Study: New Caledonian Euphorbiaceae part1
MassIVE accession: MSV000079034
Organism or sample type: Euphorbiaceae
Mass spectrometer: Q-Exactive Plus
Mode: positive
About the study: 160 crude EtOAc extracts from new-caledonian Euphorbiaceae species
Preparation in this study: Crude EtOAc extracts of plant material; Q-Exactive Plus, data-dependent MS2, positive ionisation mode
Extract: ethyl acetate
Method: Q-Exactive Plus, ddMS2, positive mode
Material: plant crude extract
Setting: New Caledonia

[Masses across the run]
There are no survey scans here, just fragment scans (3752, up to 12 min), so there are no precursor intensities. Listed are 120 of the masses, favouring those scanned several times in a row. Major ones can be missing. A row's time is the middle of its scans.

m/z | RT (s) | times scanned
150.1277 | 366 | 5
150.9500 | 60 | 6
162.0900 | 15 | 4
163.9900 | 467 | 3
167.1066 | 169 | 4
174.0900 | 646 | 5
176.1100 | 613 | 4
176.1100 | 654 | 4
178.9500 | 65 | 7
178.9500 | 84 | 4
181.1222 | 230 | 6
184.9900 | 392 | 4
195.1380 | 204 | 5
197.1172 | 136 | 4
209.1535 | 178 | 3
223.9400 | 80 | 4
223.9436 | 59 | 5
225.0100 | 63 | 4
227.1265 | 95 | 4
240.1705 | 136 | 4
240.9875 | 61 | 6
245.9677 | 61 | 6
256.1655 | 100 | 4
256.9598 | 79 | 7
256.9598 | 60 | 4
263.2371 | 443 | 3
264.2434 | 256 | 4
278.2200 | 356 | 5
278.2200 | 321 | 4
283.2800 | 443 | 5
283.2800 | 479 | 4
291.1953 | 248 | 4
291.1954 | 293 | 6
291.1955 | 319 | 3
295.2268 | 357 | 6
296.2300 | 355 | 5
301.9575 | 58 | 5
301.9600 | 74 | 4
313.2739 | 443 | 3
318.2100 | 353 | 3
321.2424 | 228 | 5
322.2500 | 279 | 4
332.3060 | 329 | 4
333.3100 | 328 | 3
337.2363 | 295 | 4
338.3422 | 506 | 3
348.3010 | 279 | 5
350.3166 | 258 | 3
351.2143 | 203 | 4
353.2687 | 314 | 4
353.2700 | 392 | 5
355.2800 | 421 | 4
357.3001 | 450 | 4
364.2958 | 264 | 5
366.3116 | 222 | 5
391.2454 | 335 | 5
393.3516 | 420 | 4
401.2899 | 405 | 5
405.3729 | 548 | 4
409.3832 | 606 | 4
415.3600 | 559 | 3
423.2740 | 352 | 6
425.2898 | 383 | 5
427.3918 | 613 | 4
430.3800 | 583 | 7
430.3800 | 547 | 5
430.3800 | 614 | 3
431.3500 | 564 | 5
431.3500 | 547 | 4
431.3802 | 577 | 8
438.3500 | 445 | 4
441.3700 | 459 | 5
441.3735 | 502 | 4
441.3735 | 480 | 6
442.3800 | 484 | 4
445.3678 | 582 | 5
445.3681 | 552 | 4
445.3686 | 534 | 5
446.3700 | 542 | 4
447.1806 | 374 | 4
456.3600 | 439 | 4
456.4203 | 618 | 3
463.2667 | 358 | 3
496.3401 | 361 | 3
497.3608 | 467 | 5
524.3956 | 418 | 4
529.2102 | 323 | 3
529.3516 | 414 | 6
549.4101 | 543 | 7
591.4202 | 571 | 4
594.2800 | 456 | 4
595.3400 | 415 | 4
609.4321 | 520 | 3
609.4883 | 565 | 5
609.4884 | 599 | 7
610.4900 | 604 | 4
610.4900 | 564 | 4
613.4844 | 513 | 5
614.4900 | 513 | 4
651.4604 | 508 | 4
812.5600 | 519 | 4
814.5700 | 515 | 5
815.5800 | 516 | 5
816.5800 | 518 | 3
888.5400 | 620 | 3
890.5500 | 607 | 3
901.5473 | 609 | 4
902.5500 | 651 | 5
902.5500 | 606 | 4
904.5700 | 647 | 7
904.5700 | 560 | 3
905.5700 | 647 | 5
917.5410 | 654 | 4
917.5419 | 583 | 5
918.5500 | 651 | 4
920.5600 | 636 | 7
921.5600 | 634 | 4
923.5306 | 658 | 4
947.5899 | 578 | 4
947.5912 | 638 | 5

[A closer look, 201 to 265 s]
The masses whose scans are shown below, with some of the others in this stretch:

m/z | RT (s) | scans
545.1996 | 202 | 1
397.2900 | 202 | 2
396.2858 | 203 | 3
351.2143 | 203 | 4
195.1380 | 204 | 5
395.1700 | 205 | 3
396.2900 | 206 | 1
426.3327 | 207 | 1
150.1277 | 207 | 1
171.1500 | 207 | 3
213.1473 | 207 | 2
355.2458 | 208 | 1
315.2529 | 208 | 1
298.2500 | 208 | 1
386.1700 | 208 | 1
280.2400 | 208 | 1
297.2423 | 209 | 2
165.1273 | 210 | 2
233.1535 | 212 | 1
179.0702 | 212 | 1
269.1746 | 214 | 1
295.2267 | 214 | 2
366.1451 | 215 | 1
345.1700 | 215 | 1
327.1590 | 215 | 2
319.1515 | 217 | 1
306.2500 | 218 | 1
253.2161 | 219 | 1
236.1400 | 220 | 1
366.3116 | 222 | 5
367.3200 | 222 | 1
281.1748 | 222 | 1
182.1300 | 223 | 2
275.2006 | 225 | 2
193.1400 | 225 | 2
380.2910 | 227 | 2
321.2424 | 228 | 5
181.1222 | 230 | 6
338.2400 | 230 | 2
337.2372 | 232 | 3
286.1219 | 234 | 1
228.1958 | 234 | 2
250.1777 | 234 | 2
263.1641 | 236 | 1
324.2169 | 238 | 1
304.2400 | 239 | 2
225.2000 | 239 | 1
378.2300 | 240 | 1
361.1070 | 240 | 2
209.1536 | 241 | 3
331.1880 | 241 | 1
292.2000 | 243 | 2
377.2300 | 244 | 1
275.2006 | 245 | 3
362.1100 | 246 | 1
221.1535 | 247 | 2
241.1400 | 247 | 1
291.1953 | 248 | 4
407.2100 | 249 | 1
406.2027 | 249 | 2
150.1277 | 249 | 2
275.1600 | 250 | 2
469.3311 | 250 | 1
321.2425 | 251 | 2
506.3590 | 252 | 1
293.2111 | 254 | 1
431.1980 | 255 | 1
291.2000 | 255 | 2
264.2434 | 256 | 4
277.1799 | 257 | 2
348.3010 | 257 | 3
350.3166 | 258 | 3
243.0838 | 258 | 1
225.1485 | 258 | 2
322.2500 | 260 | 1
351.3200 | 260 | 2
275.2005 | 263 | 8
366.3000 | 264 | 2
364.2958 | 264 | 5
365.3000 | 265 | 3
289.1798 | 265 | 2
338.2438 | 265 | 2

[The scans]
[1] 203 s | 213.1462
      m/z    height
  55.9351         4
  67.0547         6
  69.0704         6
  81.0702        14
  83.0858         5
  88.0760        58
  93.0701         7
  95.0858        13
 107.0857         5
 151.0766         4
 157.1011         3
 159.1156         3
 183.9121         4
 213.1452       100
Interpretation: Formula: undetermined. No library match.

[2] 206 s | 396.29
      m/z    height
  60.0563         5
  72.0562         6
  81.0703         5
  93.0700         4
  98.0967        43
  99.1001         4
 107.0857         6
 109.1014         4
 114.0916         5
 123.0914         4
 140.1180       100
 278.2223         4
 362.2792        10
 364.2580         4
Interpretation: Fragments with one fitting formula: 140.1180 C7H14N3+, 107.0857 C8H11+, 98.0967 C6H12N+, 72.0562 C2H6N3+. Formula: undetermined. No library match.

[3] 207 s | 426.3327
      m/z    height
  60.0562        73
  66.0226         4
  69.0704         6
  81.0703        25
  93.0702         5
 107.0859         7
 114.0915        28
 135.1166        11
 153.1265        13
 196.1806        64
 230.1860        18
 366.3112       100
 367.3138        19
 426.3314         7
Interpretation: Fragments with one fitting formula: 114.0915 C6H12NO+, 107.0859 C8H11+, 93.0702 C7H9+, 81.0703 C6H9+, 69.0704 C5H9+. Formula: undetermined. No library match.

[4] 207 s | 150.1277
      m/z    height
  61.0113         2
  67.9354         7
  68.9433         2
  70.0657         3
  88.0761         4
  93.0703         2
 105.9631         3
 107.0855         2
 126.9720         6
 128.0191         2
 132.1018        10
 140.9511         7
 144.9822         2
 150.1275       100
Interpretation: Fragments with one fitting formula: 107.0855 C8H11+, 93.0703 C7H9+, 70.0657 C4H8N+. Possible markers: 70.0657 (proline immonium). Formula: undetermined. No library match.

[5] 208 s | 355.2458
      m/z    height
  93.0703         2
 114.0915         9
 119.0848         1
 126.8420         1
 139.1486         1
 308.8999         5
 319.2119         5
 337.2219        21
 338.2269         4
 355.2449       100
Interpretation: Fragments with one fitting formula: 139.1486 C10H19+, 114.0915 C6H12NO+, 93.0703 C7H9+. Formula: undetermined. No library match.

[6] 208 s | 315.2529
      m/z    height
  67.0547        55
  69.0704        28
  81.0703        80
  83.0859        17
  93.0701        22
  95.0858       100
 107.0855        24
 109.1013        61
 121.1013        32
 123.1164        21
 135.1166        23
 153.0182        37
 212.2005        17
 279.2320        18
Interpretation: Level 3: C18H34O4 | [M+H]+ | FA 18:1;O2 or isomer. (fatty acid).
Peaks: 67.0547 C5H7+; 69.0704 C5H9+; 81.0703 C6H9+; 83.0859 C6H11+; 93.0701 C7H9+; 95.0858 C7H11+; 107.0855 C8H11+; 109.1013 C8H13+; 123.1164 C9H15+; 279.2320 C18H31O2+

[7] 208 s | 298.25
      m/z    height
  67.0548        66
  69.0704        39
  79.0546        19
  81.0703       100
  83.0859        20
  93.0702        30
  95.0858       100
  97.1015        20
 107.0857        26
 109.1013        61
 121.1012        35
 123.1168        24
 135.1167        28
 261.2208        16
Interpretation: Fragments with one fitting formula: 123.1168 C9H15+, 109.1013 C8H13+, 107.0857 C8H11+, 97.1015 C7H13+, 95.0858 C7H11+, 93.0702 C7H9+, 83.0859 C6H11+, 81.0703 C6H9+, 79.0546 C6H7+, 69.0704 C5H9+, 67.0548 C5H7+. Formula: undetermined. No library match.

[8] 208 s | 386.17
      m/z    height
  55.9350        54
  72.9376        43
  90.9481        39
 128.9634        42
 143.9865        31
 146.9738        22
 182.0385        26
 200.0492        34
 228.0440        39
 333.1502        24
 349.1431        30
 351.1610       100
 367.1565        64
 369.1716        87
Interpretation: Probably not a sample metabolite as such: iron adduct ion, FeC13H34N2O7+.

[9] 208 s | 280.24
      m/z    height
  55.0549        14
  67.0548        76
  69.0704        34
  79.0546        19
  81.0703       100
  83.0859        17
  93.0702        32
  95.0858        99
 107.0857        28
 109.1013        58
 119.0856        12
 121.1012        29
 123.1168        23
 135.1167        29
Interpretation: Fragments with one fitting formula: 123.1168 C9H15+, 119.0856 C9H11+, 109.1013 C8H13+, 107.0857 C8H11+, 95.0858 C7H11+, 93.0702 C7H9+, 83.0859 C6H11+, 81.0703 C6H9+, 79.0546 C6H7+, 69.0704 C5H9+, 67.0548 C5H7+. Formula: undetermined. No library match.

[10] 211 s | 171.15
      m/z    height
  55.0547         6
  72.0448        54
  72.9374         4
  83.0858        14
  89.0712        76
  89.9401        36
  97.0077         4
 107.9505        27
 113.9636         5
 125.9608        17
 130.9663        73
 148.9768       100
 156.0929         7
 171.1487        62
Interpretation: Fragments with one fitting formula: 89.0712 C3H9N2O+, 83.0858 C6H11+, 72.0448 C3H6NO+, 55.0547 C4H7+. Formula: undetermined. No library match.

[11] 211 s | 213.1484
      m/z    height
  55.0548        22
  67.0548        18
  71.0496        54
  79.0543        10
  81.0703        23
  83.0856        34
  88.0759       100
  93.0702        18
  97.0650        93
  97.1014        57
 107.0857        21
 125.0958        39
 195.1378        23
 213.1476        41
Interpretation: Fragments with one fitting formula: 125.0958 C8H13O+, 107.0857 C8H11+, 97.1014 C7H13+, 97.0650 C6H9O+, 93.0702 C7H9+, 83.0856 C6H11+, 81.0703 C6H9+, 79.0543 C6H7+, 71.0496 C4H7O+, 67.0548 C5H7+, 55.0548 C4H7+. Formula: undetermined. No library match.

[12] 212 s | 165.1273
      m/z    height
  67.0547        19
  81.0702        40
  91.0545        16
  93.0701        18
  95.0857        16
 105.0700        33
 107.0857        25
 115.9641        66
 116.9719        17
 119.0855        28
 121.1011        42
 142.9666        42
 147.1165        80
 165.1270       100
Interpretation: Fragments with one fitting formula: 147.1165 C11H15+, 119.0855 C9H11+, 107.0857 C8H11+, 105.0700 C8H9+, 95.0857 C7H11+, 93.0701 C7H9+, 91.0545 C7H7+, 81.0702 C6H9+, 67.0547 C5H7+. Possible markers: 91.0545 (benzyl or tropylium). Formula: undetermined. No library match.

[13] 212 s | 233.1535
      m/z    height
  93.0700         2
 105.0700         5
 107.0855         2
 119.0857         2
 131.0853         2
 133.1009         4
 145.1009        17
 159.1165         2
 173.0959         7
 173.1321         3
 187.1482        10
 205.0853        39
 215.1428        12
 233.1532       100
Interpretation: Fragments with one fitting formula: 159.1165 C12H15+, 145.1009 C11H13+, 133.1009 C10H13+, 131.0853 C10H11+, 119.0857 C9H11+, 107.0855 C8H11+, 105.0700 C8H9+, 93.0700 C7H9+. Formula: undetermined. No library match.

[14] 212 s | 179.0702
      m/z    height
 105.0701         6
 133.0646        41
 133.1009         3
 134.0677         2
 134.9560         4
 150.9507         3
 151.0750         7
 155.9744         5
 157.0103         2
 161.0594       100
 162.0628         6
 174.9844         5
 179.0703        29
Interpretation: Fragments with one fitting formula: 105.0701 C8H9+. Formula: undetermined. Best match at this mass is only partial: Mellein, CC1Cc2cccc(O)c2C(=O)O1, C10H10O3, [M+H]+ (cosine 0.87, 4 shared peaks).

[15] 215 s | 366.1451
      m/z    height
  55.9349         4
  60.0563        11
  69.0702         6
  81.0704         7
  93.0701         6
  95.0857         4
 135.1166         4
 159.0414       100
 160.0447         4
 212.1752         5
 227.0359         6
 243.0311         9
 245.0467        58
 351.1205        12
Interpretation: Fragments with one fitting formula: 93.0701 C7H9+, 81.0704 C6H9+, 69.0702 C5H9+. Formula: undetermined. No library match.

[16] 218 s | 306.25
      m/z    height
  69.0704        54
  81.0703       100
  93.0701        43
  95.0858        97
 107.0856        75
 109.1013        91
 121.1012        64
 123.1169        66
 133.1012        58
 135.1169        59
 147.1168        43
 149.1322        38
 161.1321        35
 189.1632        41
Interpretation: Fragments with one fitting formula: 123.1169 C9H15+, 109.1013 C8H13+, 95.0858 C7H11+, 93.0701 C7H9+, 81.0703 C6H9+, 69.0704 C5H9+. Formula: undetermined. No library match.

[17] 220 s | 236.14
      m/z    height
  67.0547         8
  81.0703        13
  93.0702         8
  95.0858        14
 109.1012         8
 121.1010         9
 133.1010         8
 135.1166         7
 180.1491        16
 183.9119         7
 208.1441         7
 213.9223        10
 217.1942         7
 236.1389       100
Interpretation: Fragments with one fitting formula: 133.1010 C10H13+, 109.1012 C8H13+, 95.0858 C7H11+, 93.0702 C7H9+, 81.0703 C6H9+, 67.0547 C5H7+. Formula: undetermined. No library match.

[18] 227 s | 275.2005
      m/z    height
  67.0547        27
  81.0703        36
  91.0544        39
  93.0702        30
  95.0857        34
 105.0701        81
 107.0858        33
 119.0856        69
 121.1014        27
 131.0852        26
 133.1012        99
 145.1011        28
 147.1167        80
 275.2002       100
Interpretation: FA 18:4;O, C18H28O3, [M+H-H2O]+ (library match). Compound class: fatty acid.
Peaks: 67.0547 C5H7+; 81.0703 C6H9+; 91.0544 C7H7+; 93.0702 C7H9+; 95.0857 C7H11+; 105.0701 C8H9+; 107.0858 C8H11+; 119.0856 C9H11+; 131.0852 C10H11+; 133.1012 C10H13+; 145.1011 C11H13+; 147.1167 C11H15+; 275.2002 precursor

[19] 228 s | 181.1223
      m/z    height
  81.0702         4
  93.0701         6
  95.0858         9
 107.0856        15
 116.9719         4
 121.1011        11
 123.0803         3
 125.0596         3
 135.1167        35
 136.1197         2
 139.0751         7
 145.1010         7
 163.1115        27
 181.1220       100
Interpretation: [M+H]+, C11H16O2, CC1(C)CCCC2(C)OC(=O)C=C12, Dihydroactinidiolide [level 2]. Compound class: Organoheterocyclic compounds / Benzofurans.
Peaks: 81.0702 C6H9+; 93.0701 C7H9+; 95.0858 C7H11+; 107.0856 C8H11+; 123.0803 C8H11O+; 125.0596 C7H9O2+; 139.0751 C8H11O2+; 145.1010 C11H13+; 163.1115 C11H15O+; 181.1220 precursor

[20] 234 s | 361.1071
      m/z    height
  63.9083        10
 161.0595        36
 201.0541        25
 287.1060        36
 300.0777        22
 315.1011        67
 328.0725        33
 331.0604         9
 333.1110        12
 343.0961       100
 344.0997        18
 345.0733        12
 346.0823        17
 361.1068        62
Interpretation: Formula: undetermined. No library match.

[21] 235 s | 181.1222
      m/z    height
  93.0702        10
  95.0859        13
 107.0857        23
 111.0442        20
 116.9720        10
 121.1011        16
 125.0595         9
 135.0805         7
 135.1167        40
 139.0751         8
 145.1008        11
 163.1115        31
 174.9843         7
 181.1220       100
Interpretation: Putatively Dihydroactinidiolide (C11H16O2, [M+H]+): CC1(C)CCCC2(C)OC(=O)C=C12. Compound class: Organoheterocyclic compounds > Benzofurans.
Peaks: 93.0702 C7H9+; 95.0859 C7H11+; 107.0857 C8H11+; 111.0442 C6H7O2+; 125.0595 C7H9O2+; 139.0751 C8H11O2+; 145.1008 C11H13+; 163.1115 C11H15O+; 181.1220 precursor

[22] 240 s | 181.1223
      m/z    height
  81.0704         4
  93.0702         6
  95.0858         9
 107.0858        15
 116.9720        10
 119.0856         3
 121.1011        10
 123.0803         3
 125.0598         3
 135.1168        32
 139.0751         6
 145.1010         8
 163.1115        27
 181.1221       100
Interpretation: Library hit: Dihydroactinidiolide; C11H16O2; [M+H]+; CC1(C)CCCC2(C)OC(=O)C=C12. Class: Organoheterocyclic compounds / Benzofurans.
Peaks: 81.0704 C6H9+; 93.0702 C7H9+; 95.0858 C7H11+; 107.0858 C8H11+; 119.0856 C9H11+; 123.0803 C8H11O+; 125.0598 C7H9O2+; 139.0751 C8H11O2+; 145.1010 C11H13+; 163.1115 C11H15O+; 181.1221 precursor

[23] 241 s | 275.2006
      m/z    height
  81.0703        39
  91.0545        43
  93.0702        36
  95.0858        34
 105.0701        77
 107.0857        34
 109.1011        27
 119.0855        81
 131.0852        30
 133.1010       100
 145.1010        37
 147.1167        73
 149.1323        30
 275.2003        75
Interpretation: C18H28O3, seen as [M+H-H2O]+: FA 18:4;O. (fatty acid).
Peaks: 81.0703 C6H9+; 91.0545 C7H7+; 93.0702 C7H9+; 95.0858 C7H11+; 105.0701 C8H9+; 107.0857 C8H11+; 109.1011 C8H13+; 119.0855 C9H11+; 131.0852 C10H11+; 133.1010 C10H13+; 145.1010 C11H13+; 147.1167 C11H15+; 275.2003 precursor

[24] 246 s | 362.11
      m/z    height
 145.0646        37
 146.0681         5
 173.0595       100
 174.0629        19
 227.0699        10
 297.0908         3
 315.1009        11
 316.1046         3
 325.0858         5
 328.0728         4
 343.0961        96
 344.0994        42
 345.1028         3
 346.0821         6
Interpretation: Ion C22H17O5+, likely [M+H]+ of C22H16O5; structure open. The selected precursor is its M+1 isotope peak.

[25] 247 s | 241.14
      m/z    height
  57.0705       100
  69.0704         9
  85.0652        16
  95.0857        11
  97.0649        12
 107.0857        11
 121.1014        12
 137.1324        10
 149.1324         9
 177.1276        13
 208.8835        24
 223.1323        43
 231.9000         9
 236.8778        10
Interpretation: Fragments with one fitting formula: 85.0652 C5H9O+, 69.0704 C5H9+. Formula: undetermined. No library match.

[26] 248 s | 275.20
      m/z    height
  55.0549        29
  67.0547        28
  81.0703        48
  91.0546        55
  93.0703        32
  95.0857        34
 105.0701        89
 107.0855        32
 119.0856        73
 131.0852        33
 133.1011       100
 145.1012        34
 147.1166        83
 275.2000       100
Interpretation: C18H28O3, seen as [M+H-H2O]+: FA 18:4;O. Belongs to fatty acid.
Peaks: 55.0549 C4H7+; 67.0547 C5H7+; 81.0703 C6H9+; 91.0546 C7H7+; 93.0703 C7H9+; 95.0857 C7H11+; 105.0701 C8H9+; 107.0855 C8H11+; 119.0856 C9H11+; 131.0852 C10H11+; 133.1011 C10H13+; 145.1012 C11H13+; 147.1166 C11H15+; 275.2000 precursor

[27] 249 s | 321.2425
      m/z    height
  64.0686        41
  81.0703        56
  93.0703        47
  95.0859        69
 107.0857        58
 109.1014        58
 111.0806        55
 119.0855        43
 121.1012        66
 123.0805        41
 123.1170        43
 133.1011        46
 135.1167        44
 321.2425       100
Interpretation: Formula C20H32O3, ion [M+H]+. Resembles Grindelic acid (CC1=CCC2C(C)(C)CCCC2(C)C12CCC(C)(CC(=O)O)O2) but not peak for peak; possibly an isomer. Class: Prenol lipids.
Peaks: 81.0703 C6H9+; 93.0703 C7H9+; 95.0859 C7H11+; 107.0857 C8H11+; 109.1014 C8H13+; 111.0806 C7H11O+; 119.0855 C9H11+; 123.0805 C8H11O+; 133.1011 C10H13+; 321.2425 precursor

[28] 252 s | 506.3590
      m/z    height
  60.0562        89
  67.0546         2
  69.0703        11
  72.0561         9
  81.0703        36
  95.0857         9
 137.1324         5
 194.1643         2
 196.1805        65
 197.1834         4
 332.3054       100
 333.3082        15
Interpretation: Fragments with one fitting formula: 95.0857 C7H11+, 81.0703 C6H9+, 72.0561 C2H6N3+, 69.0703 C5H9+. Formula: undetermined. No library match.

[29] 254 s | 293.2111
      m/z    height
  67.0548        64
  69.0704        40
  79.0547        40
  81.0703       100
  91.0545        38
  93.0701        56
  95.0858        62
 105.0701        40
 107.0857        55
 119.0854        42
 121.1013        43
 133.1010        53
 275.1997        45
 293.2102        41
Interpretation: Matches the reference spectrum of FA 18:3;O2: C18H30O4, ion [M+H-H2O]+. (fatty acid).
Peaks: 67.0548 C5H7+; 69.0704 C5H9+; 79.0547 C6H7+; 81.0703 C6H9+; 91.0545 C7H7+; 93.0701 C7H9+; 95.0858 C7H11+; 105.0701 C8H9+; 107.0857 C8H11+; 119.0854 C9H11+; 133.1010 C10H13+; 293.2102 precursor

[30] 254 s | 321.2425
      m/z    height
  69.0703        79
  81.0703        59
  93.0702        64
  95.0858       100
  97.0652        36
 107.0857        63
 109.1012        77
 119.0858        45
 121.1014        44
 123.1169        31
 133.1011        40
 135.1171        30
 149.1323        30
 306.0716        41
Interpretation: C20H32O3, [M+H]+: Grindelic acid or an isomer (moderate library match). C1(C)(C)CCCC2(C)C1CC=C(C)C21CCC(C)(CC(=O)O)O1 The spectrum does not separate it from 6-Oxocativic acid (CC1=CC(=O)C2C(C)(C)CCCC2(C)C1CCC(C)CC(=O)O). Belongs to Lipids and lipid-like molecules / Prenol lipids.
Peaks: 69.0703 C5H9+; 81.0703 C6H9+; 93.0702 C7H9+; 95.0858 C7H11+; 97.0652 C6H9O+; 107.0857 C8H11+; 109.1012 C8H13+; 119.0858 C9H11+; 133.1011 C10H13+; 149.1323 C11H17+

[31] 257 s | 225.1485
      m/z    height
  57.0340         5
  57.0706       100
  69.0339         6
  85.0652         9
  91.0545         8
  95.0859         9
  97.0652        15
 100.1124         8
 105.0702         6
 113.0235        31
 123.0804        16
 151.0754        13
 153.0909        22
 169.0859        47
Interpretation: Fragments with one fitting formula: 123.0804 C8H11O+, 113.0235 C5H5O3+, 105.0702 C8H9+, 100.1124 C6H14N+, 97.0652 C6H9O+, 95.0859 C7H11+, 91.0545 C7H7+, 85.0652 C5H9O+, 69.0339 C4H5O+, 57.0340 C3H5O+. Formula: undetermined. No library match.

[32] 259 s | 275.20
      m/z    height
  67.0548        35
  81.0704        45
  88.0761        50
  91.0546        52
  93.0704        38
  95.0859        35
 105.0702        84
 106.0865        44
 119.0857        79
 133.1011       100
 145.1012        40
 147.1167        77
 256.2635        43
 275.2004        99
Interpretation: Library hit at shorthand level: FA 18:4;O | C18H28O3 | [M+H-H2O]+. Class: fatty acid.
Peaks: 67.0548 C5H7+; 81.0704 C6H9+; 91.0546 C7H7+; 93.0704 C7H9+; 95.0859 C7H11+; 105.0702 C8H9+; 119.0857 C9H11+; 133.1011 C10H13+; 145.1012 C11H13+; 147.1167 C11H15+; 275.2004 precursor

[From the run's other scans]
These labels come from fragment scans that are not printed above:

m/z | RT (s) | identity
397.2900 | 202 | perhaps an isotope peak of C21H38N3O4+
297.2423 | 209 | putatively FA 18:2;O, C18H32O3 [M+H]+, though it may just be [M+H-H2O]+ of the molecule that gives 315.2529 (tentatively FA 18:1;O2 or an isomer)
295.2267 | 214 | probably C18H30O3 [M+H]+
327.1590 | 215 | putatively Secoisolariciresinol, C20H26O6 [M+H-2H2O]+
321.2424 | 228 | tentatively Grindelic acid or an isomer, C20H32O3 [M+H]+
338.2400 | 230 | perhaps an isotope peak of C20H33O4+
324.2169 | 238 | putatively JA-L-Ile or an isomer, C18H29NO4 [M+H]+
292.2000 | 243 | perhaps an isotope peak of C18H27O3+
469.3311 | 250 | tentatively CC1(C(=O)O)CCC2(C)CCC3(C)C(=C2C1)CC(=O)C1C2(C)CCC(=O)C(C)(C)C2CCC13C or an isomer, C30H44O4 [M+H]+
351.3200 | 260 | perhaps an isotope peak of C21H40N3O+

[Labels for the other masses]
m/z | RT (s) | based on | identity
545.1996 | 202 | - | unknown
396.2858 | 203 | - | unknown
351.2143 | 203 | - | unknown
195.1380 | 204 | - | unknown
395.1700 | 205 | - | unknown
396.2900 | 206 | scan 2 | unknown
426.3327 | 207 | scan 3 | unknown
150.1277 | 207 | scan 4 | unknown
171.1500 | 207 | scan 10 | unknown
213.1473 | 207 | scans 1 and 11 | unknown
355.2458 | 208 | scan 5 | unknown
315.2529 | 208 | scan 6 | tentatively FA 18:1;O2 or an isomer, C18H34O4 [M+H]+
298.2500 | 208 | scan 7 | unknown
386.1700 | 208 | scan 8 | probably an iron adduct ion
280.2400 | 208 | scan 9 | unknown
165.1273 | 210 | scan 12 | unknown
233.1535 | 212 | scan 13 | unknown
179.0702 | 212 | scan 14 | unknown
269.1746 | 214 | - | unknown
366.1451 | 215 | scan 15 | unknown
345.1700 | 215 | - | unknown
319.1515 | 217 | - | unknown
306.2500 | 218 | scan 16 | unknown
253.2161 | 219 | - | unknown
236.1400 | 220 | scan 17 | unknown
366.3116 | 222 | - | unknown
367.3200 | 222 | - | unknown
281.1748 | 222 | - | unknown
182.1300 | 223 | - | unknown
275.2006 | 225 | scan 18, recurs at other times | putatively FA 18:4;O, C18H28O3 [M+H-H2O]+ (perhaps background, or a peak's tail)
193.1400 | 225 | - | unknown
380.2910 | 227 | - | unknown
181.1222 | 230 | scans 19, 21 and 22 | putatively Dihydroactinidiolide, C11H16O2 [M+H]+
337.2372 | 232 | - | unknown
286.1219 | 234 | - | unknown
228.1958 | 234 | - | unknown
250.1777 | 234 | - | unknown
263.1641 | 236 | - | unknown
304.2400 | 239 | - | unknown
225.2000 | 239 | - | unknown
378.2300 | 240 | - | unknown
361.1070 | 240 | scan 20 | unknown
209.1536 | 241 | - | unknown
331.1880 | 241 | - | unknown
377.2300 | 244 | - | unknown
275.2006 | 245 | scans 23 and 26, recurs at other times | putatively FA 18:4;O, C18H28O3 [M+H-H2O]+ (perhaps background, or a peak's tail)
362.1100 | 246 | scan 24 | perhaps an isotope peak of C22H17O5+
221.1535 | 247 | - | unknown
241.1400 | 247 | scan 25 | unknown
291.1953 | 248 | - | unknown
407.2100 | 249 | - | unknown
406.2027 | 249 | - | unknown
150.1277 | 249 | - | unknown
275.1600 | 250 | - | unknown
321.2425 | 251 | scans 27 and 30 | tentatively Grindelic acid or an isomer, C20H32O3 [M+H]+
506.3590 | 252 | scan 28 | unknown
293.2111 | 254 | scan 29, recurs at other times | putatively FA 18:3;O2, C18H30O4 [M+H-H2O]+ (perhaps background, or a peak's tail)
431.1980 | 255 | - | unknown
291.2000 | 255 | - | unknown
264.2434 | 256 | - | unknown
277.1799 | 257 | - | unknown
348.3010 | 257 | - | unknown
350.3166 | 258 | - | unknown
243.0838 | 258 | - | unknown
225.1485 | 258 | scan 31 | unknown
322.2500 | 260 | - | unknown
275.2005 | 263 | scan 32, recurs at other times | putatively FA 18:4;O, C18H28O3 [M+H-H2O]+ (perhaps background, or a peak's tail)
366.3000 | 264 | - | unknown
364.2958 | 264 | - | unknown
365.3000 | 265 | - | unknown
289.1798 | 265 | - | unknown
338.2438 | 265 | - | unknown